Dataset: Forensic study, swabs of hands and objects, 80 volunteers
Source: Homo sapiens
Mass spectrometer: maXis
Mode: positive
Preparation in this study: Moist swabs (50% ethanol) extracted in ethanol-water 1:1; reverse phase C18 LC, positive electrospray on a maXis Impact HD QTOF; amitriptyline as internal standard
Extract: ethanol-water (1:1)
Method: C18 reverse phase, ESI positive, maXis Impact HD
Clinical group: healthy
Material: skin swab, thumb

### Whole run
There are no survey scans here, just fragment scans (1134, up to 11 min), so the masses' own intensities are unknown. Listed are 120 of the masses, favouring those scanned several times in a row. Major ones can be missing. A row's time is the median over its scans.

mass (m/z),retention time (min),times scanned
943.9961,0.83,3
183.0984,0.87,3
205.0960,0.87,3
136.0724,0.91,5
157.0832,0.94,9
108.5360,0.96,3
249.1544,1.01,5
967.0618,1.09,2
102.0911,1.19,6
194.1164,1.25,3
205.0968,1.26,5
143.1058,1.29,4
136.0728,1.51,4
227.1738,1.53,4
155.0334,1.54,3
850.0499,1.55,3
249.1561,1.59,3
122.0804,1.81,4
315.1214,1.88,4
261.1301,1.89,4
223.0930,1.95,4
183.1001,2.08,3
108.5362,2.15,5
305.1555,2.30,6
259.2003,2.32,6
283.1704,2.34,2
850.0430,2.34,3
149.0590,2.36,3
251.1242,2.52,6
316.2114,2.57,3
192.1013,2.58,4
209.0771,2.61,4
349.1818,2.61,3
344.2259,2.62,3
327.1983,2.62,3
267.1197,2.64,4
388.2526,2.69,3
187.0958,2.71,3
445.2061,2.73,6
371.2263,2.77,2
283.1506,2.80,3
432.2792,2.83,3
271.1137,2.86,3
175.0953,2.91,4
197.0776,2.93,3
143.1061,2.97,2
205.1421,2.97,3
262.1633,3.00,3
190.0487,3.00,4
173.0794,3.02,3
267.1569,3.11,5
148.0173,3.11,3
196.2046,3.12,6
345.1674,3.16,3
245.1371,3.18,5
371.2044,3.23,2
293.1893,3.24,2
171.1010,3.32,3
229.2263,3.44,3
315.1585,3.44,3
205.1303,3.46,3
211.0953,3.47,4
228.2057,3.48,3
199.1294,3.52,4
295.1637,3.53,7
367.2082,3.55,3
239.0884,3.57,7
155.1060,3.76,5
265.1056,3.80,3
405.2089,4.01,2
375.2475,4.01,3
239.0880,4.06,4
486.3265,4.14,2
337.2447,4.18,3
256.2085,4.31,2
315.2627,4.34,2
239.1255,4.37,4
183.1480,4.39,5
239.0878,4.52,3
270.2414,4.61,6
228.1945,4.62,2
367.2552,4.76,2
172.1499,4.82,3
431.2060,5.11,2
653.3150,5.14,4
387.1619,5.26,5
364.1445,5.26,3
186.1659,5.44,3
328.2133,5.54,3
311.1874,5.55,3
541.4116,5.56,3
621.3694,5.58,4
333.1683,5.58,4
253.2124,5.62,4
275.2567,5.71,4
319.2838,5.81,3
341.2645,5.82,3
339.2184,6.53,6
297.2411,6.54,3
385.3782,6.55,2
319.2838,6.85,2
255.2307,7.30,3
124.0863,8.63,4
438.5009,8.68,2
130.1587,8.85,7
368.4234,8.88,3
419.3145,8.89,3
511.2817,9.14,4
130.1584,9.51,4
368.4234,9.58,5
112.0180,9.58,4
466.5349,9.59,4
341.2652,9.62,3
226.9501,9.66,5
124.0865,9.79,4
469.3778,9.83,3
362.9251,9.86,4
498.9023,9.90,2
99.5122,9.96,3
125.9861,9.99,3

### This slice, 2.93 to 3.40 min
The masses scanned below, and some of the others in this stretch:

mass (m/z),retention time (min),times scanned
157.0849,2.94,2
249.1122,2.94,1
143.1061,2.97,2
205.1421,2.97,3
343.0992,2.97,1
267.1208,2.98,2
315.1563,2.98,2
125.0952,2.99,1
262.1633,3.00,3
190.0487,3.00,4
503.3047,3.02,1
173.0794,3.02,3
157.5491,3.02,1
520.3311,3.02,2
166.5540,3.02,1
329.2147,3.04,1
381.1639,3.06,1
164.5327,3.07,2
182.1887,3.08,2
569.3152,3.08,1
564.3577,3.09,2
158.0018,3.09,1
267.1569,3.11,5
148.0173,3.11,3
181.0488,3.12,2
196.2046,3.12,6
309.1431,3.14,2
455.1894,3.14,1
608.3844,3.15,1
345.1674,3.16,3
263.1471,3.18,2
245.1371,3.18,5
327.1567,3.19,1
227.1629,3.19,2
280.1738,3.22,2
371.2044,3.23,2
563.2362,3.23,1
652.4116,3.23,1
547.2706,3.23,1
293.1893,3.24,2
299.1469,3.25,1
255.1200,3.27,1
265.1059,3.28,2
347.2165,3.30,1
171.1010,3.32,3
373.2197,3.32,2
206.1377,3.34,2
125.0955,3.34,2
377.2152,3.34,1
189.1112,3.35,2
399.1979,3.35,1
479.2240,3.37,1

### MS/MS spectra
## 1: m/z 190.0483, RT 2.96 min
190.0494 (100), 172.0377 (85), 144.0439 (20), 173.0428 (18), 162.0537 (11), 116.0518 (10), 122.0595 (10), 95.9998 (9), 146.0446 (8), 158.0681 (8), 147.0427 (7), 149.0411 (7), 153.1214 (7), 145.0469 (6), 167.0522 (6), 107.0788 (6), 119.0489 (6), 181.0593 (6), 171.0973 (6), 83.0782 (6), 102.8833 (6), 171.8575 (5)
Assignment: Ion C10H8NO3+, likely [M+H]+ of C10H7NO3; structure open.
Peaks: 190.0494 = precursor; 172.0377 = C10H6NO2+; 162.0537 = C9H8NO2+; 147.0427 = C9H7O2+; 144.0439 = C9H6NO+; 119.0489 = C8H7O+

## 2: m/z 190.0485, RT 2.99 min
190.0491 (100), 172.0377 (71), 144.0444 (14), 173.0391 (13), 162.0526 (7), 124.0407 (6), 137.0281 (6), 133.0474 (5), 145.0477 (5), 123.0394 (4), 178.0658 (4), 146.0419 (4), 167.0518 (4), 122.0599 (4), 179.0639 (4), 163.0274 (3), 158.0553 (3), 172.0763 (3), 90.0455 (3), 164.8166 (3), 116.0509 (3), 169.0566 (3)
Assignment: Ion C10H8NO3+, likely [M+H]+ of C10H7NO3; structure open.
Peaks: 190.0491 = precursor; 172.0377 = C10H6NO2+; 144.0444 = C9H6NO+

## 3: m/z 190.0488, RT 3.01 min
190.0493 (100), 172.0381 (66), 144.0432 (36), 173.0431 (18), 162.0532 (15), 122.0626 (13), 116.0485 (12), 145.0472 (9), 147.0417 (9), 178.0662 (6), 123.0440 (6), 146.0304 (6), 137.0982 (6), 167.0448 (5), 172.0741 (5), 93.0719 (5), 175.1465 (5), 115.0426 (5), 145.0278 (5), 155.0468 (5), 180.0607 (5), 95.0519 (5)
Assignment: Ion C10H8NO3+, likely [M+H]+ of C10H7NO3; structure open.
Peaks: 190.0493 = precursor; 172.0381 = C10H6NO2+; 145.0278 = C9H5O2+; 144.0432 = C9H6NO+; 123.0440 = C7H7O2+; 116.0485 = C8H6N+

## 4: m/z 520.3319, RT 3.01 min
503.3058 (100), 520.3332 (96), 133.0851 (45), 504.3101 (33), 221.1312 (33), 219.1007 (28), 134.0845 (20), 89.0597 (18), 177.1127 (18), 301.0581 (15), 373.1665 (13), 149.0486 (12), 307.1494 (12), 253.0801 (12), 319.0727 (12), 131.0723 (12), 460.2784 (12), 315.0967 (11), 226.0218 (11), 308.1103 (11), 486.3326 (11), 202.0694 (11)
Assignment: Likely undecaethylene glycol, OCCOCCOCCOCCOCCOCCOCCOCCOCCOCCOCCO (C22H46O12, [M+NH4]+). This scan alone may not settle the call.
Possible structures for C22H46O12 [M+NH4]+ (probability): undecaethylene glycol, OCCOCCOCCOCCOCCOCCOCCOCCOCCOCCOCCO 77%; other 23%
Peaks: 520.3332 = precursor; 503.3058 = C22H47O12+; 221.1312 = C17H17+; 219.1007 = C13H15O3+; 202.0694 = C8H12NO5+; 177.1127 = C8H17O4+ (*CCOCCOCCOCCO); 133.0851 = C6H13O3+ (*CCOCCOCCO); 89.0597 = C4H9O2+ (*CCOCCO)

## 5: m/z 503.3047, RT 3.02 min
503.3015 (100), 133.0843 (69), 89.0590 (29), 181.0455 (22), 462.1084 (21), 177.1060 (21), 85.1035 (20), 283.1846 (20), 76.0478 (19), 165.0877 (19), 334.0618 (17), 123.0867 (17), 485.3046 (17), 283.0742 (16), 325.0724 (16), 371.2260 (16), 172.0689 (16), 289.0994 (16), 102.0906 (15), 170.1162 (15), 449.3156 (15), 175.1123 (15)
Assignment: Comes out with scan 4, and together they fit one molecule, C22H46O12, as [M+NH4]+ there and [M+H]+ here. The ion is then C22H47O12+.

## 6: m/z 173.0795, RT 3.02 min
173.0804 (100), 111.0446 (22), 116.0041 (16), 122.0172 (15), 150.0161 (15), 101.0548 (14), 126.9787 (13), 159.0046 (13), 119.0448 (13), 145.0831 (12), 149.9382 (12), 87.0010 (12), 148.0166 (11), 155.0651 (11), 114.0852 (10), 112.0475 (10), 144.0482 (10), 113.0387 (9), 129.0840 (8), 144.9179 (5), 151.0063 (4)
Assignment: The ion is C8H13O4+. This scan alone may not settle the call.

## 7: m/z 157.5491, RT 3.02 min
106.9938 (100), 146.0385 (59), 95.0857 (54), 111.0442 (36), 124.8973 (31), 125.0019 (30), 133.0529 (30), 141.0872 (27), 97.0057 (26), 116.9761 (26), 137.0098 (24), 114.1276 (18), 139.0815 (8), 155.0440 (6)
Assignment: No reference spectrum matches. Formula: undetermined.

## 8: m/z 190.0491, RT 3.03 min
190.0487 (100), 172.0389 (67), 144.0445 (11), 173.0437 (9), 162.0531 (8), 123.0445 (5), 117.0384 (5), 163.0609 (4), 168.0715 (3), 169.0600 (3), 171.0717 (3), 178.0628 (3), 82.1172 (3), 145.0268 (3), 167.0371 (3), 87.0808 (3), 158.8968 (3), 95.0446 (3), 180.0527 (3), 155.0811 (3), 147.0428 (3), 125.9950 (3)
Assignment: Ion C10H8NO3+, likely [M+H]+ of C10H7NO3; structure open.
Peaks: 190.0487 = precursor; 172.0389 = C10H6NO2+; 145.0268 = C9H5O2+; 144.0445 = C9H6NO+; 123.0445 = C7H7O2+

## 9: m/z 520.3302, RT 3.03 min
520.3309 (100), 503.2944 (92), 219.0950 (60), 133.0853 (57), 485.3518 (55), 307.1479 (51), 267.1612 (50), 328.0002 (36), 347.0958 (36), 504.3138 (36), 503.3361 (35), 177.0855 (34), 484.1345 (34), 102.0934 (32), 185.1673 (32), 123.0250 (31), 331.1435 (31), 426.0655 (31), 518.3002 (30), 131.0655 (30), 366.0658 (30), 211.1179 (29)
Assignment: Tentative composition C22H50NO12+. This scan alone may not settle the call. Much of the strong signal is not assigned to this ion.

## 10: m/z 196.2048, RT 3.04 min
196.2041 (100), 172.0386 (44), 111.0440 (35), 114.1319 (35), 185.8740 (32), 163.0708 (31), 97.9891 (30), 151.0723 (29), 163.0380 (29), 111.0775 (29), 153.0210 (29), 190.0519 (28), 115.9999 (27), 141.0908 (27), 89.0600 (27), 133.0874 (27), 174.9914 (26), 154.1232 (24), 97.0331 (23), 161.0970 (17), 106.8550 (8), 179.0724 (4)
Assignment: Tentative composition C13H26N+. This scan alone may not settle the call. Much of the strong signal is not assigned to this ion.

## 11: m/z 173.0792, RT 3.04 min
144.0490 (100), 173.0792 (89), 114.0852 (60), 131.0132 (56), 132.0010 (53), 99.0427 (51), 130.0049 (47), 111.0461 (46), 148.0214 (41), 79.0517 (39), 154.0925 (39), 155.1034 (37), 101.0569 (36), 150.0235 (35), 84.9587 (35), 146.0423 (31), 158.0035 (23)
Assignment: Tentative composition C8H13O4+. This scan alone may not settle the call. Much of the strong signal is not assigned to this ion.

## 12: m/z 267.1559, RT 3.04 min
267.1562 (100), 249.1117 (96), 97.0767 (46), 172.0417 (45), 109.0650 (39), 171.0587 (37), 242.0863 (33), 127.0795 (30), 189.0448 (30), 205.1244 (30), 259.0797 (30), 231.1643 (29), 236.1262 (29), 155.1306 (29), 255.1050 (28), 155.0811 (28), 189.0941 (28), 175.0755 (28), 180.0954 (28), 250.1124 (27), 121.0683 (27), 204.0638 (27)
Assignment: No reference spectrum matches. Formula: undetermined.

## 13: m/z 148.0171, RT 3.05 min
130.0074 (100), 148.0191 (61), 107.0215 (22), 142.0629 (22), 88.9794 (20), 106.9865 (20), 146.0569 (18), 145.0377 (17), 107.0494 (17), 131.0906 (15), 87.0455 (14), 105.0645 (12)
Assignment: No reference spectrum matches. Formula candidates: C3H6N3O2S+ 0.38. Losses from the precursor: H2O to 130.0074.

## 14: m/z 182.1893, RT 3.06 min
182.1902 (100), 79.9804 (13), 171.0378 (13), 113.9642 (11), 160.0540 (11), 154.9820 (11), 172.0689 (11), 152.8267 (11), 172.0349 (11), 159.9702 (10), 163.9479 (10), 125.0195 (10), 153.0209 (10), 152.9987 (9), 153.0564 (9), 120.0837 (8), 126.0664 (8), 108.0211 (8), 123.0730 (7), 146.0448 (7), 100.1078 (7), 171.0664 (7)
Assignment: Tentative composition C12H24N+.

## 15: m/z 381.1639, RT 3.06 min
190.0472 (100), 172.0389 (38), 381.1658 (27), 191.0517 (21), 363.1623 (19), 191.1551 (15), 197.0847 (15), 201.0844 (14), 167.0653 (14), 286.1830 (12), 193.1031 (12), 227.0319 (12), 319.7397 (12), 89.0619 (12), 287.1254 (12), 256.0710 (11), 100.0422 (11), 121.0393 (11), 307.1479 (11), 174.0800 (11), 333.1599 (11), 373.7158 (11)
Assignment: Tentative composition C21H26NaO5+. This scan alone may not settle the call. Much of the strong signal is not assigned to this ion.

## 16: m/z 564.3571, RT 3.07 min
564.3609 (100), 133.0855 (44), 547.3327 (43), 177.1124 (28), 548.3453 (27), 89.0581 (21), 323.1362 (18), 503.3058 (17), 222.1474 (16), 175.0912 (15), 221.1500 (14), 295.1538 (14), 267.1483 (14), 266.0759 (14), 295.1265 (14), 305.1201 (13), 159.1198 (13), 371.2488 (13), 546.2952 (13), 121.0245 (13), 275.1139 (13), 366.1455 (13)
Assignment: Tentative composition C24H54NO13+.

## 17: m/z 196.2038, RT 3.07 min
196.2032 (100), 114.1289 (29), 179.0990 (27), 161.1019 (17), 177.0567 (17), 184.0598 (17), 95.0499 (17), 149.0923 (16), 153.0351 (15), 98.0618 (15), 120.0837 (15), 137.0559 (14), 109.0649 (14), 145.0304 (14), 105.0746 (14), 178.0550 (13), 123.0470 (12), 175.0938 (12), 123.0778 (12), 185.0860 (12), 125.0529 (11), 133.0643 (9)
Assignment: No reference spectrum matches. Formula: undetermined.

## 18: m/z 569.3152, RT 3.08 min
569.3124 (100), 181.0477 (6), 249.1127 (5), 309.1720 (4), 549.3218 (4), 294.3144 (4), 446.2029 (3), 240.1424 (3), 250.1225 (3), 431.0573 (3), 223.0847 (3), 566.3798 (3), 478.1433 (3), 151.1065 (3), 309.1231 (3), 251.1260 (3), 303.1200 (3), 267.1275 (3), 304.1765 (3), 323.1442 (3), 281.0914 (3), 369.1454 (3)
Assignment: Tentative composition C24H50NaO13+. This ion alone may not settle the call.

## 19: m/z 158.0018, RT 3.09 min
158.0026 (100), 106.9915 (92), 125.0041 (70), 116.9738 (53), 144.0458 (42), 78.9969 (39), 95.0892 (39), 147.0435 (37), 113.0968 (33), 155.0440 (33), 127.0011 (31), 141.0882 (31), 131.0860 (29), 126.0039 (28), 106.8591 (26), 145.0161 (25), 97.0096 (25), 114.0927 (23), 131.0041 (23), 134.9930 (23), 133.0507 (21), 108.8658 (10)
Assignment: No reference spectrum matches. Formula candidates: C4H4N3O2S+ 0.09.

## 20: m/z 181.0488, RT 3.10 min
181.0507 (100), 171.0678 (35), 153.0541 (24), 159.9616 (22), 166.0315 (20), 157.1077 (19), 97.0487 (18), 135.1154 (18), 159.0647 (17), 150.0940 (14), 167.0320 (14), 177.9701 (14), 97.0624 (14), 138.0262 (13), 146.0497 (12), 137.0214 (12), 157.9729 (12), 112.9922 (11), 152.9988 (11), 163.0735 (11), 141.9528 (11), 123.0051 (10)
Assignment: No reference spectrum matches. Formula: undetermined. Losses from the precursor: CO to 153.0541.

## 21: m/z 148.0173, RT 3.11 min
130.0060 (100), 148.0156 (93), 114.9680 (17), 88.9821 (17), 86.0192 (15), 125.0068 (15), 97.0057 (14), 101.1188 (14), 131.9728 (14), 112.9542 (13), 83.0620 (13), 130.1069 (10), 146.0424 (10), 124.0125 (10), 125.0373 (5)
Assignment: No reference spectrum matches. Formula candidates: C3H6N3O2S+ 0.27. Losses from the precursor: H2O to 130.0060.

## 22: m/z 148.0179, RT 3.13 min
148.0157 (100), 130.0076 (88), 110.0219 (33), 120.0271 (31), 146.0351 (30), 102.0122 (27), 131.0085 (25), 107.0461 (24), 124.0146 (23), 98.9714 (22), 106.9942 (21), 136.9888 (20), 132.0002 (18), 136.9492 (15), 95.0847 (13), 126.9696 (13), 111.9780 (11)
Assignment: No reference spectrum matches. Formula: undetermined. Losses from the precursor: H2O to 130.0076, CH2O2 to 102.0122.

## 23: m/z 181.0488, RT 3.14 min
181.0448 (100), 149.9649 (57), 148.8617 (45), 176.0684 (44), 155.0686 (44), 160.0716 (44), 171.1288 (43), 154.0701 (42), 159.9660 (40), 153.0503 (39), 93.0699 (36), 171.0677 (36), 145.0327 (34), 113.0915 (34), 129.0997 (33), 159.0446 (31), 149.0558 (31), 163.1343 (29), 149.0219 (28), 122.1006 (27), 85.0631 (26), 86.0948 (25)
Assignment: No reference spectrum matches. Formula: undetermined. Losses from the precursor: CH4O to 149.0219. Small ions: 93.0699 C7H9+.

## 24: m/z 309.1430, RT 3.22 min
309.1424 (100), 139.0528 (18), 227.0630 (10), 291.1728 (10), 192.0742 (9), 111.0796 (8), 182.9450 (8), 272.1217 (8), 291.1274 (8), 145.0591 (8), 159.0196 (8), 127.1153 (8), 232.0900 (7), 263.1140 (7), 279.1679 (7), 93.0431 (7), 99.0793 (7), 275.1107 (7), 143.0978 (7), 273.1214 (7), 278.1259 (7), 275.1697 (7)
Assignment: Tentative composition C15H21N2O5+. This scan alone may not settle the call.

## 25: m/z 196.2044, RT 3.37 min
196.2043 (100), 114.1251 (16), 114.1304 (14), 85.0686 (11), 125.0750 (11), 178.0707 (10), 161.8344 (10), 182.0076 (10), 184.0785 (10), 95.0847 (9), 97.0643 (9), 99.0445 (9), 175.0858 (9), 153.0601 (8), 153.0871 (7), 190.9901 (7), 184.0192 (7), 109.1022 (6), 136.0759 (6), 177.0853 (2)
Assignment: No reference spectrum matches. Formula: undetermined. Small ions: 95.0847 C7H11+.

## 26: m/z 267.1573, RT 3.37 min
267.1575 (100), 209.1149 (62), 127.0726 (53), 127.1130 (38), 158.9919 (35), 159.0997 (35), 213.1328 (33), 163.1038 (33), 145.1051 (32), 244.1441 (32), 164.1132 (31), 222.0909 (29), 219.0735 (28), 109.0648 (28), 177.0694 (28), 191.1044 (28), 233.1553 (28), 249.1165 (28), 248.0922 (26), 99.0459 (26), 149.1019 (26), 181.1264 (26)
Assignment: Tentative composition C15H23O4+. This scan alone may not settle the call. Much of the strong signal is not assigned to this ion.

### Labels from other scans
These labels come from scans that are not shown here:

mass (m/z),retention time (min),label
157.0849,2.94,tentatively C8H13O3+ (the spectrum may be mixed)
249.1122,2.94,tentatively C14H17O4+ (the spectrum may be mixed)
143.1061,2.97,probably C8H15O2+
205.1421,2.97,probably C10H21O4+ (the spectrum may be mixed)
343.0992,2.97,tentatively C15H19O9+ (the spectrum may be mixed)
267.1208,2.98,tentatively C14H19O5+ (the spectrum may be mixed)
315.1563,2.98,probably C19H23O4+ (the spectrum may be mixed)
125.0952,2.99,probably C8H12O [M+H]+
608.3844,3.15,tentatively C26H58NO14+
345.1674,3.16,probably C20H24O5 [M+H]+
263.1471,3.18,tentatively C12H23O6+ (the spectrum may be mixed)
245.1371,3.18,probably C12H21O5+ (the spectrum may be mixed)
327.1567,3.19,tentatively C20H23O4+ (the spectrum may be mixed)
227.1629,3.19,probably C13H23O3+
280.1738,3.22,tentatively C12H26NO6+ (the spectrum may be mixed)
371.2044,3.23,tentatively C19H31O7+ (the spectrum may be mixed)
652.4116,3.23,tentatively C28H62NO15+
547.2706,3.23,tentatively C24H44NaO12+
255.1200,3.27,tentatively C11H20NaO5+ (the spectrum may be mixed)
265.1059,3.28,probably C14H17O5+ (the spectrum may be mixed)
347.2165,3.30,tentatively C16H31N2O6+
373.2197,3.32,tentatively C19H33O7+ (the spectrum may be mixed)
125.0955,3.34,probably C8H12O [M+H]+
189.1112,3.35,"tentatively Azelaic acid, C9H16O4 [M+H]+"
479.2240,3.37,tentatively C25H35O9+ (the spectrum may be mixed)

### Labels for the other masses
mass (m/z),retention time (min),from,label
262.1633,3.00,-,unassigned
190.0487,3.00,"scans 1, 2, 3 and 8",probably C10H7NO3 [M+H]+
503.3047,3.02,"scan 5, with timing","probably [M+H]+ of the molecule that gives 520.3311 (likely undecaethylene glycol), usually a lab contaminant"
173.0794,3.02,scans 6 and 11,probably C8H13O4+
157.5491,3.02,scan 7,unassigned
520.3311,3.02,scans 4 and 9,"likely undecaethylene glycol, C22H46O12 [M+NH4]+, usually a lab contaminant"
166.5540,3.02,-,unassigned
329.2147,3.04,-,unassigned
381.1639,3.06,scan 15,tentatively C21H26NaO5+ (the spectrum may be mixed)
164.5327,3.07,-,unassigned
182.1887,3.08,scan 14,tentatively C12H24N+
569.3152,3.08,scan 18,tentatively C24H50NaO13+
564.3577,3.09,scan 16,tentatively C24H54NO13+
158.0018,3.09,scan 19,unassigned
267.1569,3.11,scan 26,tentatively C15H23O4+ (the spectrum may be mixed)
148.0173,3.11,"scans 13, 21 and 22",unassigned
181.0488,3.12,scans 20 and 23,unassigned
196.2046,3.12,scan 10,tentatively C13H26N+ (the spectrum may be mixed)
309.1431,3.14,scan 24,tentatively C15H21N2O5+
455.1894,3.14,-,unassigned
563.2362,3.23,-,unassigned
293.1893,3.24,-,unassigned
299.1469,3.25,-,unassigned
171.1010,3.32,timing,probably [M+H-H2O]+ of the molecule that gives 189.1112 (tentatively Azelaic acid)
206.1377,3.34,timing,probably [M+NH4]+ of the molecule that gives 189.1112 (tentatively Azelaic acid)
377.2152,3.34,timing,probably [2M+H]+ of the molecule that gives 189.1112 (tentatively Azelaic acid)
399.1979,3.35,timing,probably [2M+Na]+ of the molecule that gives 189.1112 (tentatively Azelaic acid)

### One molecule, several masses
- At 3.02 min, 2 masses probably come from one molecule, likely undecaethylene glycol (C22H46O12), usually a lab contaminant: 520.3311 [M+NH4]+ and 503.3047 [M+H]+.
- At 3.35 min, 5 masses probably come from one molecule, tentatively Azelaic acid (C9H16O4): 189.1112 [M+H]+, 206.1377 [M+NH4]+, 171.1010 [M+H-H2O]+, 377.2152 [2M+H]+ and 399.1979 [2M+Na]+.